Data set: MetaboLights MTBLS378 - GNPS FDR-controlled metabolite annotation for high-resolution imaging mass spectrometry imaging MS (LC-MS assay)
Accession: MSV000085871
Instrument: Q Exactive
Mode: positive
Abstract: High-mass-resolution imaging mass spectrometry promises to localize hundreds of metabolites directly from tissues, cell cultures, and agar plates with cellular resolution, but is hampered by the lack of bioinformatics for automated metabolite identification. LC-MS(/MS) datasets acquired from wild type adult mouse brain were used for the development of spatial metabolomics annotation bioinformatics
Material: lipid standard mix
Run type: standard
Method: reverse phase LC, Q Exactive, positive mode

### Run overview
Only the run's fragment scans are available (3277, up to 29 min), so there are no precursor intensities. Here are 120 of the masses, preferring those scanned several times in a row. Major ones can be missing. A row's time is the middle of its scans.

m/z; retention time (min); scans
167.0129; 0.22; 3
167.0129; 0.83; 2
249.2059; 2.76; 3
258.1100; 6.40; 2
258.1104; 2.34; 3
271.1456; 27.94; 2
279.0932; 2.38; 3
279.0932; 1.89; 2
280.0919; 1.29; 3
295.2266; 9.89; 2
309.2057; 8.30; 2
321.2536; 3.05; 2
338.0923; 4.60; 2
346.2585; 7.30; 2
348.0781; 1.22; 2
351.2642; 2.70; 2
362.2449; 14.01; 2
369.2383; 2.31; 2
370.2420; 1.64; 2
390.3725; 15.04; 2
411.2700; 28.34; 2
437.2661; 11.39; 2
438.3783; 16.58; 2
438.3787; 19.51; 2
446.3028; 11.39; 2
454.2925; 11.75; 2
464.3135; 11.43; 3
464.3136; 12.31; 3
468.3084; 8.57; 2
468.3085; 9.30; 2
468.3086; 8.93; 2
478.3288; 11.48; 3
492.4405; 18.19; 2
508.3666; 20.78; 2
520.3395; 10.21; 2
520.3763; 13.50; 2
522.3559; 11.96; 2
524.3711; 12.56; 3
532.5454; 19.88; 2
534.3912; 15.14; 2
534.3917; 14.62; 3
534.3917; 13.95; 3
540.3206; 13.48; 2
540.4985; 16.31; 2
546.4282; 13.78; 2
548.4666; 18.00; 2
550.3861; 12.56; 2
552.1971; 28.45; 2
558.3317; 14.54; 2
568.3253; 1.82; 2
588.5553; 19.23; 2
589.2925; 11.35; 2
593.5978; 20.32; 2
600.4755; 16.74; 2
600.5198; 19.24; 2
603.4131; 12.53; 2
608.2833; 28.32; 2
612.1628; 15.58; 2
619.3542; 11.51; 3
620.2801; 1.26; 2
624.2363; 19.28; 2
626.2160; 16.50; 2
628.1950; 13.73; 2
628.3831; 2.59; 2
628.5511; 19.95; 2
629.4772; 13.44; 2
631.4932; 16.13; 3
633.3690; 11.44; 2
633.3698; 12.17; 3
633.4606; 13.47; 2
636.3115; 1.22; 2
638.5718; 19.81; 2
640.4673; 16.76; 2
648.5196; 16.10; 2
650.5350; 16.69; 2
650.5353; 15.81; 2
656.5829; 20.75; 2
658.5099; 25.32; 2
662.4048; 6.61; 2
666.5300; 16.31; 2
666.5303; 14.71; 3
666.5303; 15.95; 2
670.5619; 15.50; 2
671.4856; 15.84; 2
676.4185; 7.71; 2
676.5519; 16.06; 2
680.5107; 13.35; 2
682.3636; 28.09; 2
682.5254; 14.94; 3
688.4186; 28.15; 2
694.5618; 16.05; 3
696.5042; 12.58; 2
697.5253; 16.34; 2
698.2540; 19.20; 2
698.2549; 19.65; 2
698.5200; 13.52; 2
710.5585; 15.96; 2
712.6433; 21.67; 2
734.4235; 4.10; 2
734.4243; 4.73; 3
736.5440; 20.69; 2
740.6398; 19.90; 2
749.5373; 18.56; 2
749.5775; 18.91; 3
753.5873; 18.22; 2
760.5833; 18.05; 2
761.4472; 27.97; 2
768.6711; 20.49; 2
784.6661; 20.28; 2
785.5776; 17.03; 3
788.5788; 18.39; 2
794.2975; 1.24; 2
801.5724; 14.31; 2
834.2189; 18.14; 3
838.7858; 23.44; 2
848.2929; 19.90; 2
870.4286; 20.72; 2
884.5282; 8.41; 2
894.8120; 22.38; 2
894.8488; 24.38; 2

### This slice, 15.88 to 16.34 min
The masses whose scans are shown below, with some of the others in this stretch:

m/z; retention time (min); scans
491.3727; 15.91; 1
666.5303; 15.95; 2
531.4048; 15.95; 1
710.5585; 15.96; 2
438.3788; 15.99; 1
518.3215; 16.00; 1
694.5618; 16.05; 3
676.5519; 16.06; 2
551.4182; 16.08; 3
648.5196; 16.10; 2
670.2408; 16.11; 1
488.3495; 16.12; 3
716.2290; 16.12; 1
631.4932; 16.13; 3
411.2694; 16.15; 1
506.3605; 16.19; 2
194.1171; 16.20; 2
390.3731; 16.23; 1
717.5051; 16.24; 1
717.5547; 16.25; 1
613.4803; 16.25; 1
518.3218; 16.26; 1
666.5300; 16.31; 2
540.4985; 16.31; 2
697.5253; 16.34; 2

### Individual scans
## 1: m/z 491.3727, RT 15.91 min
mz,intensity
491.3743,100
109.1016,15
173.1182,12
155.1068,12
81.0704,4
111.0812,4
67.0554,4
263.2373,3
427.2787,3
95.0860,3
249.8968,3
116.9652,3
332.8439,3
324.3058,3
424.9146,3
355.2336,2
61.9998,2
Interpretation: Tentative composition C30H51O5+.
Peak assignments: 67.0554 C5H7+; 81.0704 C6H9+; 95.0860 C7H11+; 109.1016 C8H13+; 111.0812 C7H11O+; 155.1068 C9H15O2+; 173.1182 C9H17O3+; 263.2373 C18H31O+; 491.3743 C30H51O5+ precursor

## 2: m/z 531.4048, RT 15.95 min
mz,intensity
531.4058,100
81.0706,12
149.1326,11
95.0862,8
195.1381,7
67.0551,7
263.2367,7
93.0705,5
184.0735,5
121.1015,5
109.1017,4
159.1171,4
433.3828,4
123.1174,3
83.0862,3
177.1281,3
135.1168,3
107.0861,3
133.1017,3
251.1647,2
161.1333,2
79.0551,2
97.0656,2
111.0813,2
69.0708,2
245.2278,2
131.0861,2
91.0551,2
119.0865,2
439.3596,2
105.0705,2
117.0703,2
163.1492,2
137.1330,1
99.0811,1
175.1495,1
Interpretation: Precursor ion composition C33H55O5+; no structure assigned.
Peak assignments: 67.0551 C5H7+; 69.0708 C5H9+; 79.0551 C6H7+; 81.0706 C6H9+; 83.0862 C6H11+; 91.0551 C7H7+; 93.0705 C7H9+; 95.0862 C7H11+; 97.0656 C6H9O+; 99.0811 C6H11O+; 105.0705 C8H9+; 107.0861 C8H11+; 109.1017 C8H13+; 111.0813 C7H11O+; 117.0703 C9H9+; 119.0865 C9H11+; 121.1015 C9H13+; 123.1174 C9H15+; 131.0861 C10H11+; 133.1017 C10H13+; 135.1168 C10H15+; 137.1330 C10H17+; 149.1326 C11H17+; 159.1171 C12H15+; 161.1333 C12H17+; 163.1492 C12H19+; 175.1495 C13H19+; 177.1281 C12H17O+; 195.1381 C12H19O2+; 245.2278 C18H29+; 251.1647 C15H23O3+; 263.2367 C18H31O+; 433.3828 C32H49+; 439.3596 C30H47O2+; 531.4058 C33H55O5+ precursor

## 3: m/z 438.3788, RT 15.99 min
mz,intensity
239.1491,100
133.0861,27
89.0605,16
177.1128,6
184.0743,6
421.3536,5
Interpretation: Ion C23H52NO6+, likely [M+NH4]+ of C23H48O6; structure open.
Possible structures for C23H48O6 [M+NH4]+ (probability): 2-[2-[2-[2-(2-tridecoxyethoxy)ethoxy]ethoxy]ethoxy]ethanol, CCCCCCCCCCCCCOCCOCCOCCOCCOCCO, p=15%; CCCCCCCCCCCC(C)OCCOCCOCCOCCOCCO (in silico), p=5%; something else, p=80%
Peak assignments: 239.1491 C10H23O6+; 421.3536 C23H49O6+

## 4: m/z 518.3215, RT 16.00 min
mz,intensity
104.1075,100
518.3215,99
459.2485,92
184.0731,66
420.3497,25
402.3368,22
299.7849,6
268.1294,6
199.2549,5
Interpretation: Probably LPC 16:0, C24H50NO7P, as [M+Na]+. Another ion of the same compound would help confirm this.
Peak assignments: 104.1075 C5H14NO+; 459.2485 C21H41NaO7P+; 518.3215 C24H50NNaO7P+ precursor

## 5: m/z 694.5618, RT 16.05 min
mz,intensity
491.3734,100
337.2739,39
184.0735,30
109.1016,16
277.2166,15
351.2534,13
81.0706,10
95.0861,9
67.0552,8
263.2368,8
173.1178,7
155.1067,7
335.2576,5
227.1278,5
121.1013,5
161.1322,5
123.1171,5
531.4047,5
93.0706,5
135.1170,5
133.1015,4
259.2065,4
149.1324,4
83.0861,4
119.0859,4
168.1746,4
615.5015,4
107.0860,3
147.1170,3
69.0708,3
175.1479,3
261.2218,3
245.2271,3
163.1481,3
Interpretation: Tentative composition C41H76NO7+.
Peak assignments: 67.0552 C5H7+; 81.0706 C6H9+; 83.0861 C6H11+; 93.0706 C7H9+; 95.0861 C7H11+; 109.1016 C8H13+; 119.0859 C9H11+; 121.1013 C9H13+; 123.1171 C9H15+; 133.1015 C10H13+; 135.1170 C10H15+; 149.1324 C11H17+; 155.1067 C9H15O2+; 161.1322 C12H17+; 168.1746 C11H22N+; 173.1178 C9H17O3+; 227.1278 C12H19O4+; 259.2065 C18H27O+; 263.2368 C18H31O+; 277.2166 C18H29O2+; 335.2576 C21H35O3+; 337.2739 C21H37O3+; 351.2534 C21H35O4+; 491.3734 C30H51O5+

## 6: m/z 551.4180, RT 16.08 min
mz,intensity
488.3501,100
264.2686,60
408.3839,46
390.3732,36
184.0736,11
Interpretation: Tentative composition C28H60N2O6P+.
Possible structures for C28H56NO6P [M+NH4]+ (probability): CCCCCCCCCCCCCC=CC(O)C(COP(=O)(O)OCC)NC(=O)CCCCCCC (in silico), p=9%; something else, p=91%
Peak assignments: 264.2686 C18H34N+; 390.3732 C26H48NO+; 408.3839 C26H50NO2+; 488.3501 C26H51NO5P+

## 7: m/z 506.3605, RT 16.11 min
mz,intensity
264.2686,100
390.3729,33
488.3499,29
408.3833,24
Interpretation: Probably CerP 26:1;O2, C26H52NO6P, as [M+H]+.
Peak assignments: 264.2686 C18H34N+; 408.3833 C26H50NO2+; 488.3499 C26H51NO5P+

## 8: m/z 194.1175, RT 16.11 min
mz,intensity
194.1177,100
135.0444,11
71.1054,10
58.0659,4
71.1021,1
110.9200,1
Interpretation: Ion C11H16NO2+, likely [M+H]+ of C11H15NO2; structure open.
Possible structures for C11H15NO2 [M+H]+ (probability): 1,3-Benzodioxolylbutanamine, CCC(N)Cc1ccc2c(c1)OCO2, p=27%; CNC(C)Cc1cccc(C(=O)O)c1 (in silico), p=4%; something else, p=69%
Peak assignments: 58.0659 C3H8N+; 135.0444 C8H7O2+; 194.1177 C11H16NO2+ precursor

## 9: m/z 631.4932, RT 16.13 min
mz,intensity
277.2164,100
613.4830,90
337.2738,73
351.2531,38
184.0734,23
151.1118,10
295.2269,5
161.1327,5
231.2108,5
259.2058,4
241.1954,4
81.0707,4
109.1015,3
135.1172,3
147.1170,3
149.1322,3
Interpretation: Tentative composition C39H67O6+. Another ion of the same compound would help confirm this.
Peak assignments: 151.1118 C10H15O+; 161.1327 C12H17+; 231.2108 C17H27+; 259.2058 C18H27O+; 277.2164 C18H29O2+; 295.2269 C18H31O3+; 337.2738 C21H37O3+; 351.2531 C21H35O4+; 613.4830 C39H65O5+

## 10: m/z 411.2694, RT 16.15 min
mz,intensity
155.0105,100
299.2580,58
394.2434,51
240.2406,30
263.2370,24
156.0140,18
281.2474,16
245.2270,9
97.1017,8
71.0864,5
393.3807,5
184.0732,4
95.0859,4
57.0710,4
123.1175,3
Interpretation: Precursor loses NH3 to 394.2434. Fragments with one fitting formula: 97.1017 C7H13+.

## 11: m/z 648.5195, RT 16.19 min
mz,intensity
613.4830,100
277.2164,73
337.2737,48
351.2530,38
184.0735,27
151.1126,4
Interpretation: Ion formula C39H70NO6+; adduct and structure open.
Peak assignments: 277.2164 C18H29O2+; 337.2737 C21H37O3+; 351.2530 C21H35O4+; 613.4830 C39H65O5+

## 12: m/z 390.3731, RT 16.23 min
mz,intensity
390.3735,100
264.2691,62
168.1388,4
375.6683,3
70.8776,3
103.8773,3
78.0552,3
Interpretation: Tentative composition C26H48NO+.
Peak assignments: 168.1388 C10H18NO+; 264.2691 C18H34N+; 390.3735 C26H48NO+ precursor

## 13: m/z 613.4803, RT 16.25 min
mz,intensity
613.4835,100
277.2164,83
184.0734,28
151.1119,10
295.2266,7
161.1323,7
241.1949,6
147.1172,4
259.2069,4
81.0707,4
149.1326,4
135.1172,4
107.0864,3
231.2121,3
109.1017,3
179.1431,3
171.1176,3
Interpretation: Ranked ion formulas (unconfirmed): C39H65O5+, score 0.30; C37H66NaO5+, score 0.10. Fragments with one fitting formula: 161.1323 C12H17+, 151.1119 C10H15O+, 147.1172 C11H15+.

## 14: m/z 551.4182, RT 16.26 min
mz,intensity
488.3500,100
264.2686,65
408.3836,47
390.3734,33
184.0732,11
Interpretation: Tentative composition C28H60N2O6P+.
Possible structures for C28H56NO6P [M+NH4]+ (probability): CCCCCCCCCCCCCC=CC(O)C(COP(=O)(O)OCC)NC(=O)CCCCCCC (in silico), p=9%; something else, p=91%
Peak assignments: 264.2686 C18H34N+; 390.3734 C26H48NO+; 408.3836 C26H50NO2+; 488.3500 C26H51NO5P+

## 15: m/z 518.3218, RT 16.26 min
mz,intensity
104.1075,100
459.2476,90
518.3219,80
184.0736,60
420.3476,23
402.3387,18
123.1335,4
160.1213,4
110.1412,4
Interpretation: Probably LPC 16:0, C24H50NO7P, as [M+Na]+.
Peak assignments: 104.1075 C5H14NO+; 459.2476 C21H41NaO7P+; 518.3219 C24H50NNaO7P+ precursor

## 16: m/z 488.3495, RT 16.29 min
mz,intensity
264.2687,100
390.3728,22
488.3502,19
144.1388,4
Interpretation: Probably CerP 26:1;O2, C26H52NO6P, as [M+H-H2O]+.
Peak assignments: 264.2687 C18H34N+; 390.3728 C26H48NO+; 488.3502 C26H51NO5P+ precursor

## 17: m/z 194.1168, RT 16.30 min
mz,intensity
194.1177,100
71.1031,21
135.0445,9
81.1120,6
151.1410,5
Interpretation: Tentative composition C11H16NO2+. This scan alone may not settle the call.

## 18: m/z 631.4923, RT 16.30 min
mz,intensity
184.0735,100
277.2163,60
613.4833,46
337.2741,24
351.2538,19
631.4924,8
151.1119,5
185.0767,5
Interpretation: Precursor loses H2O to 613.4833. Fragments with one fitting formula: 151.1119 C10H15O+.

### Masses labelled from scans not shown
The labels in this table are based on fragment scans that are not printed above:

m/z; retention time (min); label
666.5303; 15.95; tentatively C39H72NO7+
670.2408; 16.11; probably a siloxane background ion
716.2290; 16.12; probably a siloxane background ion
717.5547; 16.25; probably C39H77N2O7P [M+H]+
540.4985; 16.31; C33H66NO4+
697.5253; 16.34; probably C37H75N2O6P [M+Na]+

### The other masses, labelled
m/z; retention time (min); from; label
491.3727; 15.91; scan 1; tentatively C30H51O5+
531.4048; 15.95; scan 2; C33H55O5+
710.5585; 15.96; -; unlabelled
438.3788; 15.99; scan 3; probably C23H48O6 [M+NH4]+
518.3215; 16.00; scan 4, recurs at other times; likely LPC 16:0, C24H50NO7P [M+Na]+ (perhaps background, or a peak's tail)
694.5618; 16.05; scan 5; tentatively C41H76NO7+
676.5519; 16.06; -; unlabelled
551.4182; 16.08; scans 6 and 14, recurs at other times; tentatively C28H60N2O6P+ (perhaps background, or a peak's tail)
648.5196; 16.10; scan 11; C39H70NO6+
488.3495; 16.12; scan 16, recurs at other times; likely CerP 26:1;O2, C26H52NO6P [M+H-H2O]+, often an added standard (perhaps background, or a peak's tail)
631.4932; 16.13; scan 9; tentatively C39H67O6+
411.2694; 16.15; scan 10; unlabelled
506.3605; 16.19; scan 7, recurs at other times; likely CerP 26:1;O2, C26H52NO6P [M+H]+, often an added standard (perhaps background, or a peak's tail)
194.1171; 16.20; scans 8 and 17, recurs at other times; probably C11H15NO2 [M+H]+ (perhaps background, or a peak's tail)
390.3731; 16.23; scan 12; tentatively C26H48NO+
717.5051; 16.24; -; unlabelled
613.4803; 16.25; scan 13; unlabelled
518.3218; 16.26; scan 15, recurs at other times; likely LPC 16:0, C24H50NO7P [M+Na]+ (perhaps background, or a peak's tail)
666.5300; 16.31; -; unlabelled